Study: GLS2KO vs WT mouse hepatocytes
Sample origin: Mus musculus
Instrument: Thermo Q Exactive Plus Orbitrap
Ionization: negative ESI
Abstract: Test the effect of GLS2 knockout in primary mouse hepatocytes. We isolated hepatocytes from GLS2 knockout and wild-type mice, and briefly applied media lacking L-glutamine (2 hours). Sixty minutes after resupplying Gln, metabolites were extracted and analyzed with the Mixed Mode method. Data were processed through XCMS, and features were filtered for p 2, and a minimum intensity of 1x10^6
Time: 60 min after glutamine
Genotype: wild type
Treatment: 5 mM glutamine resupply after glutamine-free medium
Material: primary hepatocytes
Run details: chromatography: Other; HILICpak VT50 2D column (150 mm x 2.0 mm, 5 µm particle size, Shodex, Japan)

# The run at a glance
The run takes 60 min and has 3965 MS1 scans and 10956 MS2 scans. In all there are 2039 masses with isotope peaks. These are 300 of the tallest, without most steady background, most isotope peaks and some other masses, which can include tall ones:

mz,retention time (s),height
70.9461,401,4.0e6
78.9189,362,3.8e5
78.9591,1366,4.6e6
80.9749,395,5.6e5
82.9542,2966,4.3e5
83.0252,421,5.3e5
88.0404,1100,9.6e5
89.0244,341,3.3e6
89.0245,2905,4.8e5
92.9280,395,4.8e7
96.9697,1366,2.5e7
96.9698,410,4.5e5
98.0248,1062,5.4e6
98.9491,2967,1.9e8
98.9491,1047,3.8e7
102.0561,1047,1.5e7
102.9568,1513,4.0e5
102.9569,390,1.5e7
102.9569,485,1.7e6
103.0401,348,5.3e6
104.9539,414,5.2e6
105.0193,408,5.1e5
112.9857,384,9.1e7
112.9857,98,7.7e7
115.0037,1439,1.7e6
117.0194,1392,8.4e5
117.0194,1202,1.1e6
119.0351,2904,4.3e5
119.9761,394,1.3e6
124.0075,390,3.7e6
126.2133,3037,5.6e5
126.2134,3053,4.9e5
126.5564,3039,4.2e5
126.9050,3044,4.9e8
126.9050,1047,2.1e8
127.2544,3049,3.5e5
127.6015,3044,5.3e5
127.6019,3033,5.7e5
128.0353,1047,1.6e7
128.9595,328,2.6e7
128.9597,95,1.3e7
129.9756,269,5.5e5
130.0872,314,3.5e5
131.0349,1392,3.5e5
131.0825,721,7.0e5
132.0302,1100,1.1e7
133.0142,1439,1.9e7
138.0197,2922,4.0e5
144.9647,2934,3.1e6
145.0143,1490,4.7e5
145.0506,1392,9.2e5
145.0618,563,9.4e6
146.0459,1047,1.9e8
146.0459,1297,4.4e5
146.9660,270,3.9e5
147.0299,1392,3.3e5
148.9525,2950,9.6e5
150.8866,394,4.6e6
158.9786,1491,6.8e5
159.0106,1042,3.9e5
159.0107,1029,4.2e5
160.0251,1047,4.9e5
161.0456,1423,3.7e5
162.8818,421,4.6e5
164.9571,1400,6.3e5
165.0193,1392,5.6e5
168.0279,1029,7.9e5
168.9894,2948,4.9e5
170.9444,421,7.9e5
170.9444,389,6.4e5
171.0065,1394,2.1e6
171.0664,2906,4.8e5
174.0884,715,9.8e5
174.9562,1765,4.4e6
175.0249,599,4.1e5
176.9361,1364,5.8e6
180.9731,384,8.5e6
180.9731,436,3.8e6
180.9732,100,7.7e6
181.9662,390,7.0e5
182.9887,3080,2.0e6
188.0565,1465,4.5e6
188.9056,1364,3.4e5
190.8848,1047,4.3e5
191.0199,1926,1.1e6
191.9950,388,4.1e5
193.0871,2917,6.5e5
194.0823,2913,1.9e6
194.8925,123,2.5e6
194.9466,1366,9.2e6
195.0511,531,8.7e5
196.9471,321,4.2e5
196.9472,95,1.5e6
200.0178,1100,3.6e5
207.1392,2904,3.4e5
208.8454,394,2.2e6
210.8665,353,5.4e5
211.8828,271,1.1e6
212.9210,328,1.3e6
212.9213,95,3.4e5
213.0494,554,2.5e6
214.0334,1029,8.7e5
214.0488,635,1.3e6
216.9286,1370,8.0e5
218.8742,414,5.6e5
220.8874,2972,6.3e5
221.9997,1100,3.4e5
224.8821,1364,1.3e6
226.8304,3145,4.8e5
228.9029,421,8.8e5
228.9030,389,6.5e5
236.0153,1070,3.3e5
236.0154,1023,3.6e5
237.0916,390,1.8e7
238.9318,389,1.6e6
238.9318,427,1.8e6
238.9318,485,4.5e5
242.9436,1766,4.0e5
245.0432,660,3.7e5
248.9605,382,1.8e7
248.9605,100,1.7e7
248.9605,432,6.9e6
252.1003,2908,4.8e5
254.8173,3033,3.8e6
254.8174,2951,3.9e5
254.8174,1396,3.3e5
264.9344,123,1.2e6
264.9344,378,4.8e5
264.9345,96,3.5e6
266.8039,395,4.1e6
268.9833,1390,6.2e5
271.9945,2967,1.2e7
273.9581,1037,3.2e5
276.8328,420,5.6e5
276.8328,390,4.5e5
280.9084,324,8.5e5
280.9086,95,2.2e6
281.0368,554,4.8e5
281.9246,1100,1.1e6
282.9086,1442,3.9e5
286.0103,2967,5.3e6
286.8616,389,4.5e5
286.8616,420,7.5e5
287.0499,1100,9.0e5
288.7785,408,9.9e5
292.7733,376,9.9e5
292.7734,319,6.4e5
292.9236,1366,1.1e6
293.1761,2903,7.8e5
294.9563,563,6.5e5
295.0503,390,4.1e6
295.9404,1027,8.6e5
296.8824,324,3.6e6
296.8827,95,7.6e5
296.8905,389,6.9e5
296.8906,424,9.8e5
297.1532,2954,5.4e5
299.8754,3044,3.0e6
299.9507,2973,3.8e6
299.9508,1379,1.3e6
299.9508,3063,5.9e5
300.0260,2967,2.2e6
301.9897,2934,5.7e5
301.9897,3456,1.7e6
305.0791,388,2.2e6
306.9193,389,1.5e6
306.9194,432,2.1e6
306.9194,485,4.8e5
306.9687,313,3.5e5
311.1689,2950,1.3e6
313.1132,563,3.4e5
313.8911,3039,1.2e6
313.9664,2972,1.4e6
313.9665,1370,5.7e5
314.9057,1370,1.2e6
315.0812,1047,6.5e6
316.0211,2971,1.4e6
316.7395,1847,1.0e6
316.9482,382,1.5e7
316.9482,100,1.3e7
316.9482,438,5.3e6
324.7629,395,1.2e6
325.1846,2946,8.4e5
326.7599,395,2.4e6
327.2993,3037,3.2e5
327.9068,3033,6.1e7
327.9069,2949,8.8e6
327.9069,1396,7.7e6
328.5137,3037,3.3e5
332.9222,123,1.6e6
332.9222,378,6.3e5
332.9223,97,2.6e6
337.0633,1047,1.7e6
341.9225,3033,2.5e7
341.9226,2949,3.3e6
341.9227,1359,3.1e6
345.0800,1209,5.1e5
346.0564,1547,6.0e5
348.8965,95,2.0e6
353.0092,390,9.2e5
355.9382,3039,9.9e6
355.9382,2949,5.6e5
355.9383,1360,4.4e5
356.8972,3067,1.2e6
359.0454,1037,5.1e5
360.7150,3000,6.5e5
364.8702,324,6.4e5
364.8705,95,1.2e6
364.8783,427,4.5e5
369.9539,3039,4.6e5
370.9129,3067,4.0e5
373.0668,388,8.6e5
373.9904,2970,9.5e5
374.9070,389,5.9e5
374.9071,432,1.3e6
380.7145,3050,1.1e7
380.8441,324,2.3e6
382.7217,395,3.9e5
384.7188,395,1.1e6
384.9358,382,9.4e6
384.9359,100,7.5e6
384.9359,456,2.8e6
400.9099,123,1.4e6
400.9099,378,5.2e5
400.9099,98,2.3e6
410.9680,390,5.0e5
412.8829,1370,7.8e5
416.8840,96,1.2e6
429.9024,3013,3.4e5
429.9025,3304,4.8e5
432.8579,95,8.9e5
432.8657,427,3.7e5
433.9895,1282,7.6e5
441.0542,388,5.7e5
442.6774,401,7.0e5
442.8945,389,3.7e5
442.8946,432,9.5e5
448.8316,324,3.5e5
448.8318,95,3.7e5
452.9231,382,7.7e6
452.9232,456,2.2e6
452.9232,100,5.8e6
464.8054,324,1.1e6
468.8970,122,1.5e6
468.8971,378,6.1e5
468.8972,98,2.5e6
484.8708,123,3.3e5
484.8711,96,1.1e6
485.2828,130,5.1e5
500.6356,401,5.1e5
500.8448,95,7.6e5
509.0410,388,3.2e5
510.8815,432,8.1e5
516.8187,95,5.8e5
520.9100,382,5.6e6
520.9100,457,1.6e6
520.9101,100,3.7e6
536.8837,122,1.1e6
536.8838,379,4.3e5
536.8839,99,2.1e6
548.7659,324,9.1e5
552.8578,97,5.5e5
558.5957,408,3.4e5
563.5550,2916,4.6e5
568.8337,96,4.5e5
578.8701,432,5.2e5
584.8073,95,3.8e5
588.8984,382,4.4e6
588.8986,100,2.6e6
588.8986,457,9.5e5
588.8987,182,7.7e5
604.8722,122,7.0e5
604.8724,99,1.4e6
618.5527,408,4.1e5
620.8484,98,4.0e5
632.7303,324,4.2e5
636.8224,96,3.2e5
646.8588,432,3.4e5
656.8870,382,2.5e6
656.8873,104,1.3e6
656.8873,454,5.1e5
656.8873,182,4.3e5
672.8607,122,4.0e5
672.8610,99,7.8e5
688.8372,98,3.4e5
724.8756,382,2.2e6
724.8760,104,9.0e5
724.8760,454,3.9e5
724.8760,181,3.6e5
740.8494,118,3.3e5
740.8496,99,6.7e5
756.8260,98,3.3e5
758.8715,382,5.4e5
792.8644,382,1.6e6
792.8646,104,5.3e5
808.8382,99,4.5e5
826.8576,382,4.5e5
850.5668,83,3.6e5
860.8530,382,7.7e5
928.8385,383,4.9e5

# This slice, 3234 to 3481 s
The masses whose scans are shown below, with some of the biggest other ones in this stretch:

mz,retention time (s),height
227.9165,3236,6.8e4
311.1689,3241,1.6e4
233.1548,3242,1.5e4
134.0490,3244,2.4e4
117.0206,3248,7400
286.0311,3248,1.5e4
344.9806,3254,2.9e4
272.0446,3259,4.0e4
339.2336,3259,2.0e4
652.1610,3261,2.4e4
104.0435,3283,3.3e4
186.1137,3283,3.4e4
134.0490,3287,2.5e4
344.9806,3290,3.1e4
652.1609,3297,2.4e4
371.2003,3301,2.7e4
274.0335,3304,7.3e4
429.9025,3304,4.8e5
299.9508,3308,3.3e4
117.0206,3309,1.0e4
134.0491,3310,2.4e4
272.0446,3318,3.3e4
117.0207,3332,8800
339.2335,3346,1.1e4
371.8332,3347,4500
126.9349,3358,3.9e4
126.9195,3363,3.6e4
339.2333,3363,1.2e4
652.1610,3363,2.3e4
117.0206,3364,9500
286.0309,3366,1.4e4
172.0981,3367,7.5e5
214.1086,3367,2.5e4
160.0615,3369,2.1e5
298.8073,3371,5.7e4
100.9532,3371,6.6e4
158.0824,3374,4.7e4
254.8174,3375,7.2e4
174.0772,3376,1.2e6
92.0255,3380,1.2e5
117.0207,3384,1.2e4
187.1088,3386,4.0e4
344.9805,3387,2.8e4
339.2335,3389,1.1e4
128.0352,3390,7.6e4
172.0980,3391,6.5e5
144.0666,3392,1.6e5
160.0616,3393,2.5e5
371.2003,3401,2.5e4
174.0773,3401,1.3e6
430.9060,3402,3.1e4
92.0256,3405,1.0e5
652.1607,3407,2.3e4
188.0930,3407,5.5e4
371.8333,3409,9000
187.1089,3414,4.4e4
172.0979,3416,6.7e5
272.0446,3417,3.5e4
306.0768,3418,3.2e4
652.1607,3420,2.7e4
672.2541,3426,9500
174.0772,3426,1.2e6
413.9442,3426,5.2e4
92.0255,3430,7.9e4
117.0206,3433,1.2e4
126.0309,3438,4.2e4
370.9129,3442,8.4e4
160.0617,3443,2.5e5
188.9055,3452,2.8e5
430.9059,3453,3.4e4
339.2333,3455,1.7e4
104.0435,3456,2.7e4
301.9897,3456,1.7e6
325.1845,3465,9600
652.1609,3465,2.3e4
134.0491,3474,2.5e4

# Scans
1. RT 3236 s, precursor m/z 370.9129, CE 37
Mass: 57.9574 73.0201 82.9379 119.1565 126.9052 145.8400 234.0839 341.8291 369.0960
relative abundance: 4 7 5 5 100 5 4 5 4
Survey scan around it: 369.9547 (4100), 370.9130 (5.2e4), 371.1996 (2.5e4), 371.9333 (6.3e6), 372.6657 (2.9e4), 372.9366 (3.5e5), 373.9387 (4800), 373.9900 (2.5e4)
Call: Reads as inorganic or metal-containing ion.

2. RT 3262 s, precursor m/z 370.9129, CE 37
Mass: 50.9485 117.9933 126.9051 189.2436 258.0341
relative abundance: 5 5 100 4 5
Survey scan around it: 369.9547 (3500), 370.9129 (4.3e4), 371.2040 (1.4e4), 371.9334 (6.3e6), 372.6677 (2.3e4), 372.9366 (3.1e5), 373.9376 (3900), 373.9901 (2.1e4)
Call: Reads as inorganic or metal-containing ion.

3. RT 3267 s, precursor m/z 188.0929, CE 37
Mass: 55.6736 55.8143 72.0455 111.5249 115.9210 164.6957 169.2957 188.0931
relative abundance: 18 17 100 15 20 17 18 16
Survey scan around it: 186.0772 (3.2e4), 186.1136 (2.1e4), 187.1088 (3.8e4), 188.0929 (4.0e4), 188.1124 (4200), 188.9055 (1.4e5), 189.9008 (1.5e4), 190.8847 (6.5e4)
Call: The ion is C8H14NO4-. This scan alone may not settle the call.

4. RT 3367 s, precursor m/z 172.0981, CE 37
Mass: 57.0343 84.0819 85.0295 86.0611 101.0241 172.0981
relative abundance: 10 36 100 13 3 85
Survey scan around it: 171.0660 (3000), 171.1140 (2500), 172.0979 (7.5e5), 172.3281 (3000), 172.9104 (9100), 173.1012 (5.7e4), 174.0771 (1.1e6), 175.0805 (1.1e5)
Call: Likely formula C8H15NO3 ([M-H]-, ion C8H14NO3-).
Peak assignments:
- 57.0343: C3H5O-
- 84.0819: C5H10N- (C3H4O3 lost)
- 85.0295: C4H5O2- (C4H9NO lost)
- 86.0611: C4H8NO- (C4H6O2 lost)
- 172.0981: precursor
Chance of each structure for C8H15NO3 [M-H]-:
- CC(C)(C(=O)O)N1CCOCC1: 0.33
- other: 0.67

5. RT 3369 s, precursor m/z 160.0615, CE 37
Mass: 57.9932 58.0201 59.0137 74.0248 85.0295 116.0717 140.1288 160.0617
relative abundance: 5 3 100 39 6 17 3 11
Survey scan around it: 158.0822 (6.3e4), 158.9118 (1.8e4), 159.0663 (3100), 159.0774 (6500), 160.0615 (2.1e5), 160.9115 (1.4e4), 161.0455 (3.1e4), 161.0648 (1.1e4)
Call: Likely formula C6H11NO4 ([M-H]-, ion C6H10NO4-).
Peak assignments:
- 57.9932: CNO2-
- 59.0137: C2H3O2-
- 74.0248: C2H4NO2- (C4H6O2 lost)
- 85.0295: C4H5O2- (C2H5NO2 lost)
- 116.0717: C5H10NO2- (CO2 lost)
- 160.0617: precursor
Chance of each structure for C6H11NO4 [M-H]-:
- 4-[acetyl(hydroxy)amino]butanoic acid, CC(=O)N(O)CCCC(=O)O: 0.26
- other: 0.74

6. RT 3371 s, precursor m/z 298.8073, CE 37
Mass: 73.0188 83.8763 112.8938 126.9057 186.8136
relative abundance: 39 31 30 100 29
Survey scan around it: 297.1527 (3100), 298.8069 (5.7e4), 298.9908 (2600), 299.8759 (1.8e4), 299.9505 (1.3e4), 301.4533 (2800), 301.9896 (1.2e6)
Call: Reads as inorganic or metal-containing ion.

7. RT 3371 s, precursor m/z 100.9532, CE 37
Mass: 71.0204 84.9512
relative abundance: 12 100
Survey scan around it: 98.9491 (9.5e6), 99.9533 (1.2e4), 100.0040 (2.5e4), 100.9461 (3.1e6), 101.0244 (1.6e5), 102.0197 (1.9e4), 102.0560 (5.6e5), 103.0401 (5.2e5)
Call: Reads as inorganic or metal-containing ion. The spectrum may be mixed.

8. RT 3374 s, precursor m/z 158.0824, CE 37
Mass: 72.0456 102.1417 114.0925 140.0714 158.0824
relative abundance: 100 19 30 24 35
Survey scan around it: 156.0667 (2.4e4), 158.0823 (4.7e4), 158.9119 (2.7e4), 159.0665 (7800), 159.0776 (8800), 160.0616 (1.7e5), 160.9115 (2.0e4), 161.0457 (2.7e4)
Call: Likely formula C7H13NO3 ([M-H]-, ion C7H12NO3-).
Peak assignments:
- 72.0456: C3H6NO- (C4H6O2 lost)
- 114.0925: C6H12NO- (CO2 lost)
- 140.0714: C7H10NO2- (H2O lost)
- 158.0824: precursor

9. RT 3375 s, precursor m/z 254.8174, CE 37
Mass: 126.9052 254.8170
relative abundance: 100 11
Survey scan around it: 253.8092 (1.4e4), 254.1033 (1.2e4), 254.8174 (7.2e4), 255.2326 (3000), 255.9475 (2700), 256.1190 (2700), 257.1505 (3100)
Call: Reads as inorganic or metal-containing ion.

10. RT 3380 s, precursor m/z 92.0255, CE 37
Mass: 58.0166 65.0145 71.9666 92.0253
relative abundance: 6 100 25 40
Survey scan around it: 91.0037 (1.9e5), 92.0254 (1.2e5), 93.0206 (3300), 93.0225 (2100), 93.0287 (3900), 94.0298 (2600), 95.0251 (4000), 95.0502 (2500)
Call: Likely formula C4H3N3 ([M-H]-, ion C4H2N3-).
Peak assignments:
- 65.0145: C3HN2- (HCN lost)
- 92.0253: precursor

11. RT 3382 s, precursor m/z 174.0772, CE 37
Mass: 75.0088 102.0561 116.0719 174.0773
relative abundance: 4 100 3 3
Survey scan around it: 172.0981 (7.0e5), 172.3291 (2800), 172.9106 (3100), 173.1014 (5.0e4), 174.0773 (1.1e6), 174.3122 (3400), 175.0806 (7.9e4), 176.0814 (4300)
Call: Likely formula C7H13NO4 ([M-H]-, ion C7H12NO4-).
Peak assignments:
- 75.0088: C2H3O3- (C5H9NO lost)
- 102.0561: C4H8NO2- (C3H4O2 lost)
- 174.0773: precursor

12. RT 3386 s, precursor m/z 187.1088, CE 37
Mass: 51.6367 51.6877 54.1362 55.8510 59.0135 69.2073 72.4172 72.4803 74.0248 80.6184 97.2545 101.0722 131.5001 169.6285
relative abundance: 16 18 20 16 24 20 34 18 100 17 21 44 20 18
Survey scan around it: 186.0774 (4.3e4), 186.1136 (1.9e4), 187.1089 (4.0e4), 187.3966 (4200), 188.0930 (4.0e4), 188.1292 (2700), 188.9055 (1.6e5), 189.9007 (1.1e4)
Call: Likely formula C8H16N2O3 ([M-H]-, ion C8H15N2O3-). Much of the strong signal is not assigned to this ion.

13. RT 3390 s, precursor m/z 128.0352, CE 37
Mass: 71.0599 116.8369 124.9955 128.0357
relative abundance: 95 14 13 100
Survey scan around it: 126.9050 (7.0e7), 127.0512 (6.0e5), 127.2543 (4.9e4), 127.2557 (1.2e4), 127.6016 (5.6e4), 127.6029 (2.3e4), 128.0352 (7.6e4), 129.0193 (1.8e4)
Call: Ion formula probably C5H6NO3-. Much of the strong signal is not assigned to this ion. The spectrum may be mixed.

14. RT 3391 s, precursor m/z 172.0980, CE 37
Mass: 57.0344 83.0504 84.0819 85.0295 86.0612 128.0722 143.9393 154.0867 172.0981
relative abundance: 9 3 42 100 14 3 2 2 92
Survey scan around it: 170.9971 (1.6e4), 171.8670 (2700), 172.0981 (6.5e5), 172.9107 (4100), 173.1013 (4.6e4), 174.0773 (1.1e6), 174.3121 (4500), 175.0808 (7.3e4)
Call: Likely formula C8H15NO3 ([M-H]-, ion C8H14NO3-).
Peak assignments:
- 57.0344: C3H5O-
- 84.0819: C5H10N- (C3H4O3 lost)
- 85.0295: C4H5O2- (C4H9NO lost)
- 86.0612: C4H8NO- (C4H6O2 lost)
- 172.0981: precursor
Chance of each structure for C8H15NO3 [M-H]-:
- CC(C)(C(=O)O)N1CCOCC1: 0.33
- other: 0.67

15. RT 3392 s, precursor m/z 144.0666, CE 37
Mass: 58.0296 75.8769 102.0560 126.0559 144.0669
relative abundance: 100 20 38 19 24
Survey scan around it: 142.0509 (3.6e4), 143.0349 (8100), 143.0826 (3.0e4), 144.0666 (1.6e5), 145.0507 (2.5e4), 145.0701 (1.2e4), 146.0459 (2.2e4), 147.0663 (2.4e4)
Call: Likely formula C6H11NO3 ([M-H]-, ion C6H10NO3-).
Peak assignments:
- 58.0296: C2H4NO- (C4H6O2 lost)
- 102.0560: C4H8NO2- (C2H2O lost)
- 126.0559: C6H8NO2- (H2O lost)
- 144.0669: precursor
Chance of each structure for C6H11NO3 [M-H]-:
- 4-acetamidobutanoate, CC(=O)NCCCC(=O)O: 0.11
- 2-acetamidobutanoic acid, CCC(NC(C)=O)C(=O)O: 0.06
- other: 0.83

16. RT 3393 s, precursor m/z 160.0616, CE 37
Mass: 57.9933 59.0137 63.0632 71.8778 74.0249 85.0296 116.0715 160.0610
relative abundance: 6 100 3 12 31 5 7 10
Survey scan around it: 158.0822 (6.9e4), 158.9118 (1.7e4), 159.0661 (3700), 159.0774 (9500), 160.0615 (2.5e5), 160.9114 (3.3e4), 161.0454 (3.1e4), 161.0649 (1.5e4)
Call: The ion is C6H10NO4-.
Peak assignments:
- 57.9933: CNO2-
- 59.0137: C2H3O2-
- 74.0249: C2H4NO2- (C4H6O2 lost)
- 85.0296: C4H5O2- (C2H5NO2 lost)
- 116.0715: C5H10NO2- (CO2 lost)
- 160.0610: precursor

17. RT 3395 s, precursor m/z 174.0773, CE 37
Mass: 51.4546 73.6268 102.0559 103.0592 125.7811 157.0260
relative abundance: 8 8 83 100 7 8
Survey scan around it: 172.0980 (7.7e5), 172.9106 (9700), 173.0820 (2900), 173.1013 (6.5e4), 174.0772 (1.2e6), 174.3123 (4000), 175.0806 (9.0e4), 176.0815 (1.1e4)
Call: Likely formula C7H13NO4 ([M-H]-, ion C7H12NO4-). Much of the strong signal is not assigned to this ion.

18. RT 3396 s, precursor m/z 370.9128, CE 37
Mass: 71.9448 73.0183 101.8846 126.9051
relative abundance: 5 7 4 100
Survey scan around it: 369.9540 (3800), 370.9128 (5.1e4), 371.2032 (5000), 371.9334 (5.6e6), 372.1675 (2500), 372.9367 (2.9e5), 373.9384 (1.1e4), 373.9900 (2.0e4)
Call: Reads as inorganic or metal-containing ion.

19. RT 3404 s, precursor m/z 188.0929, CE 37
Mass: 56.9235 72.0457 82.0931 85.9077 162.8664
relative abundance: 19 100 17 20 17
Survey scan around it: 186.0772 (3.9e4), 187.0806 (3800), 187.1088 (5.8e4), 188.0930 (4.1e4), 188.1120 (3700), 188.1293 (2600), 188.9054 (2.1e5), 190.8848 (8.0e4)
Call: Likely formula C8H15NO4 ([M-H]-, ion C8H14NO4-).
Peak assignments:
- 72.0457: C3H6NO-

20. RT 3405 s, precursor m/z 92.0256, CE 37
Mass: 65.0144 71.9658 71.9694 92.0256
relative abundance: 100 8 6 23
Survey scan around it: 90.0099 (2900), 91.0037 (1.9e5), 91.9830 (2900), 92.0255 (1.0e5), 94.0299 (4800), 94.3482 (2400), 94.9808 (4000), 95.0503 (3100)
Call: Likely formula C4H3N3 ([M-H]-, ion C4H2N3-).
Peak assignments:
- 65.0144: C3HN2- (HCN lost)
- 92.0256: precursor

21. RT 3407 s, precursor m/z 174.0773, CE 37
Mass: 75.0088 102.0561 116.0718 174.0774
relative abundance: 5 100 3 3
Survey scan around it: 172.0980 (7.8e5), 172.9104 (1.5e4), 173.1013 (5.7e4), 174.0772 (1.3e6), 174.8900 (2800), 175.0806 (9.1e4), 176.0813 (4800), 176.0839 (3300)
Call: Likely formula C7H13NO4 ([M-H]-, ion C7H12NO4-). Class: Carboxylic acids and derivatives.
Peak assignments:
- 75.0088: C2H3O3- (C5H9NO lost)
- 102.0561: C4H8NO2- (C3H4O2 lost)
- 174.0774: precursor

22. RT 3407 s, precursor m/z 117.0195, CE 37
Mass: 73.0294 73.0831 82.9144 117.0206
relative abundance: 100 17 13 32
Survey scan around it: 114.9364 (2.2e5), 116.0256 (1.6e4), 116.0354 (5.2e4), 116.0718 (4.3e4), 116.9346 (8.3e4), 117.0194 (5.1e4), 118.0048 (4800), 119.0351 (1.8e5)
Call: The ion is C4H5O4-.
Peak assignments:
- 73.0294: C3H5O2- (CO2 lost)
- 117.0206: precursor

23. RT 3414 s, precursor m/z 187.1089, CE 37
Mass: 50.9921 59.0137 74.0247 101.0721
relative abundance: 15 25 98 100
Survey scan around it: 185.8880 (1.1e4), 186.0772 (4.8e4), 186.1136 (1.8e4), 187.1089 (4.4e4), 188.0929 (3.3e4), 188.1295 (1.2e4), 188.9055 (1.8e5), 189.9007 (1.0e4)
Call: Likely formula C8H16N2O3 ([M-H]-, ion C8H15N2O3-). Class: Carboxylic acids and derivatives.
Peak assignments:
- 59.0137: C2H3O2-
- 74.0247: C2H4NO2-
- 101.0721: C4H9N2O- (C4H6O2 lost)

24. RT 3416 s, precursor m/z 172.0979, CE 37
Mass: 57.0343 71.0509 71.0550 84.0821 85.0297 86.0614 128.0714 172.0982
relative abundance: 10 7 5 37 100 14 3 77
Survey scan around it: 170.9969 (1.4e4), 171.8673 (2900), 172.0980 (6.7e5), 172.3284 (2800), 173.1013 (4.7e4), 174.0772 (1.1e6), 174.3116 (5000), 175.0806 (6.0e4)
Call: Likely formula C8H15NO3 ([M-H]-, ion C8H14NO3-).
Peak assignments:
- 57.0343: C3H5O-
- 71.0509: C4H7O-
- 84.0821: C5H10N- (C3H4O3 lost)
- 85.0297: C4H5O2- (C4H9NO lost)
- 86.0614: C4H8NO- (C4H6O2 lost)
- 172.0982: precursor
Chance of each structure for C8H15NO3 [M-H]-:
- CC(C)(C(=O)O)N1CCOCC1: 0.33
- other: 0.67

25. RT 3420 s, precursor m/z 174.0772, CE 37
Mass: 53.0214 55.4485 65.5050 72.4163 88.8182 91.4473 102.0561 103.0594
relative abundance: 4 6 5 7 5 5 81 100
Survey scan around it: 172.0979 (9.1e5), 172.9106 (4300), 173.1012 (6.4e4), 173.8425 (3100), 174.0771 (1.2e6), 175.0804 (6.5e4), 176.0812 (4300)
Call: Likely formula C7H13NO4 ([M-H]-, ion C7H12NO4-). Much of the strong signal is not assigned to this ion.

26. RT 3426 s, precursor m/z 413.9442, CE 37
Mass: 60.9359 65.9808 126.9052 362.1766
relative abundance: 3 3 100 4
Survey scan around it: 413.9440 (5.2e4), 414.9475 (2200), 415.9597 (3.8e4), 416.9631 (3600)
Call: Reads as inorganic or metal-containing ion.

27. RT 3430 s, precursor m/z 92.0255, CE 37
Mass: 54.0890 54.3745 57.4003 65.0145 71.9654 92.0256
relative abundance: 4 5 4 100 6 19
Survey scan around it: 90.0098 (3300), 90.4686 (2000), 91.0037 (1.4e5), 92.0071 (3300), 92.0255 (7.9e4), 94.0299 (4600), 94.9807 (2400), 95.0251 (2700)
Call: Likely formula C4H3N3 ([M-H]-, ion C4H2N3-).
Peak assignments:
- 65.0145: C3HN2- (HCN lost)
- 92.0256: precursor

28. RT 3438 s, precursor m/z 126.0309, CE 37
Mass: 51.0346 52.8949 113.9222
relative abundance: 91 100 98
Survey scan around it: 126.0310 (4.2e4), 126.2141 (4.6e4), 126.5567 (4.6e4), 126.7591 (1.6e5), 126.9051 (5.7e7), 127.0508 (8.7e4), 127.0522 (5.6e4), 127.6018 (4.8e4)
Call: Ion formula probably C4H4N3O2-. Much of the strong signal is not assigned to this ion. The spectrum may be mixed.

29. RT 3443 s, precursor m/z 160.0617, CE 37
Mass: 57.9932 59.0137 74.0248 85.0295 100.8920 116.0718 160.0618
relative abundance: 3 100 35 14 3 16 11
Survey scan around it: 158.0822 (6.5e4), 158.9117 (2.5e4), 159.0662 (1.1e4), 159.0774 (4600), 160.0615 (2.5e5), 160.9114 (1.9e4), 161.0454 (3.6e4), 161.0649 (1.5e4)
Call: Likely formula C6H11NO4 ([M-H]-, ion C6H10NO4-).
Peak assignments:
- 59.0137: C2H3O2-
- 74.0248: C2H4NO2- (C4H6O2 lost)
- 85.0295: C4H5O2- (C2H5NO2 lost)
- 116.0718: C5H10NO2- (CO2 lost)
- 160.0618: precursor
Chance of each structure for C6H11NO4 [M-H]-:
- 4-[acetyl(hydroxy)amino]butanoic acid, CC(=O)N(O)CCCC(=O)O: 0.26
- other: 0.74

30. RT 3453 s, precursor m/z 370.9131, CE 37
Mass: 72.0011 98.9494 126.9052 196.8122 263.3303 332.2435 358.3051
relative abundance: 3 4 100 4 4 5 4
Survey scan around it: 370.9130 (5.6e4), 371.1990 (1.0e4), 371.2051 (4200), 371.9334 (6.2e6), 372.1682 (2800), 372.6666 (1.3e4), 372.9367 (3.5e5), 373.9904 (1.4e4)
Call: Reads as inorganic or metal-containing ion.

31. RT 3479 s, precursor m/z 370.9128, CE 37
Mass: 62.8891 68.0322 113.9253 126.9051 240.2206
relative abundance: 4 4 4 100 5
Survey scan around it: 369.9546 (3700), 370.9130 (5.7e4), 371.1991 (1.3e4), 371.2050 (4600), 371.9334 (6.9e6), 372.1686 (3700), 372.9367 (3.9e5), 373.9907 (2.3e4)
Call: Reads as inorganic or metal-containing ion.

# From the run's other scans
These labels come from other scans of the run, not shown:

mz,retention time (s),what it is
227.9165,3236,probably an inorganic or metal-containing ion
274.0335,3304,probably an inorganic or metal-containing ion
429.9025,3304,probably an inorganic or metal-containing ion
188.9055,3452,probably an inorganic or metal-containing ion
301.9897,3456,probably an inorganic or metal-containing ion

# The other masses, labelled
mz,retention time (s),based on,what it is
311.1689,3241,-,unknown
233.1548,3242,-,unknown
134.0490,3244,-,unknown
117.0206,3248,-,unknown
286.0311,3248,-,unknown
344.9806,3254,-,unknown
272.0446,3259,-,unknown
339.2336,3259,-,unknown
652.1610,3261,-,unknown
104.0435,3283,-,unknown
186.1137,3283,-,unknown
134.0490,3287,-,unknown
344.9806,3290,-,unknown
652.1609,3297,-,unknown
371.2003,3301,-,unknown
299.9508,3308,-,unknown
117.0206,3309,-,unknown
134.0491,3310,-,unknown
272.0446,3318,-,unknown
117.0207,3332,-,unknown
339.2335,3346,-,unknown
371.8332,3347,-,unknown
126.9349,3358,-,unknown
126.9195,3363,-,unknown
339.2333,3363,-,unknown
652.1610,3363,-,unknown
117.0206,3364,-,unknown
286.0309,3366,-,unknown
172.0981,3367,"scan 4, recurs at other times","probably C8H15NO3 [M-H]- (perhaps background, or a peak's tail)"
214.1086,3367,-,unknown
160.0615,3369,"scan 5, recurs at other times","probably C6H11NO4 [M-H]- (perhaps background, or a peak's tail)"
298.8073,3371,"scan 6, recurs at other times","probably an inorganic or metal-containing ion (perhaps background, or a peak's tail)"
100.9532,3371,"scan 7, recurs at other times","probably an inorganic or metal-containing ion (perhaps background, or a peak's tail)"
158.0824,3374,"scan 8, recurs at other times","probably C7H13NO3 [M-H]- (perhaps background, or a peak's tail)"
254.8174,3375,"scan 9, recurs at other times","probably an inorganic or metal-containing ion (perhaps background, or a peak's tail)"
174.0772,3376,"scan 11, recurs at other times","probably C7H13NO4 [M-H]- (perhaps background, or a peak's tail)"
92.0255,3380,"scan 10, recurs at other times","probably C4H3N3 [M-H]- (perhaps background, or a peak's tail)"
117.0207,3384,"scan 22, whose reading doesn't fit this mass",unknown
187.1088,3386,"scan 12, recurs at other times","probably C8H16N2O3 [M-H]- (the spectrum may be mixed) (perhaps background, or a peak's tail)"
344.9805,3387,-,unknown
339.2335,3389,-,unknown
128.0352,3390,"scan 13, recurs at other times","tentatively C5H6NO3- (the spectrum may be mixed) (perhaps background, or a peak's tail)"
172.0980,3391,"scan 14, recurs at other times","probably C8H15NO3 [M-H]- (perhaps background, or a peak's tail)"
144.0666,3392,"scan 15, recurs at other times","probably C6H11NO3 [M-H]- (perhaps background, or a peak's tail)"
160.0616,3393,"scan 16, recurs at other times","C6H10NO4- (perhaps background, or a peak's tail)"
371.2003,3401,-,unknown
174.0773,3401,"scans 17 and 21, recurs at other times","probably C7H13NO4 [M-H]- (the spectrum may be mixed) (perhaps background, or a peak's tail)"
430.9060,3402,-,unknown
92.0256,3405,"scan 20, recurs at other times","probably C4H3N3 [M-H]- (perhaps background, or a peak's tail)"
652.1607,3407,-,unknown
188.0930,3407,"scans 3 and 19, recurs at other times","probably C8H15NO4 [M-H]- (perhaps background, or a peak's tail)"
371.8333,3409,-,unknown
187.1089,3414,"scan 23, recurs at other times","probably C8H16N2O3 [M-H]- (perhaps background, or a peak's tail)"
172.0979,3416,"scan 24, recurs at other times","probably C8H15NO3 [M-H]- (perhaps background, or a peak's tail)"
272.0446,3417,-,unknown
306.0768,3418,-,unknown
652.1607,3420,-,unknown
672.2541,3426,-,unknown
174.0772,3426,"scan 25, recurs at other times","probably C7H13NO4 [M-H]- (the spectrum may be mixed) (perhaps background, or a peak's tail)"
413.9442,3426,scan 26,probably an inorganic or metal-containing ion
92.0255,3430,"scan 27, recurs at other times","probably C4H3N3 [M-H]- (perhaps background, or a peak's tail)"
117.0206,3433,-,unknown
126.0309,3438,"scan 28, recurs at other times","tentatively C4H4N3O2- (the spectrum may be mixed) (perhaps background, or a peak's tail)"
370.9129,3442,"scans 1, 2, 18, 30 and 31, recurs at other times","probably an inorganic or metal-containing ion (perhaps background, or a peak's tail)"
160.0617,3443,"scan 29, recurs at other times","probably C6H11NO4 [M-H]- (perhaps background, or a peak's tail)"
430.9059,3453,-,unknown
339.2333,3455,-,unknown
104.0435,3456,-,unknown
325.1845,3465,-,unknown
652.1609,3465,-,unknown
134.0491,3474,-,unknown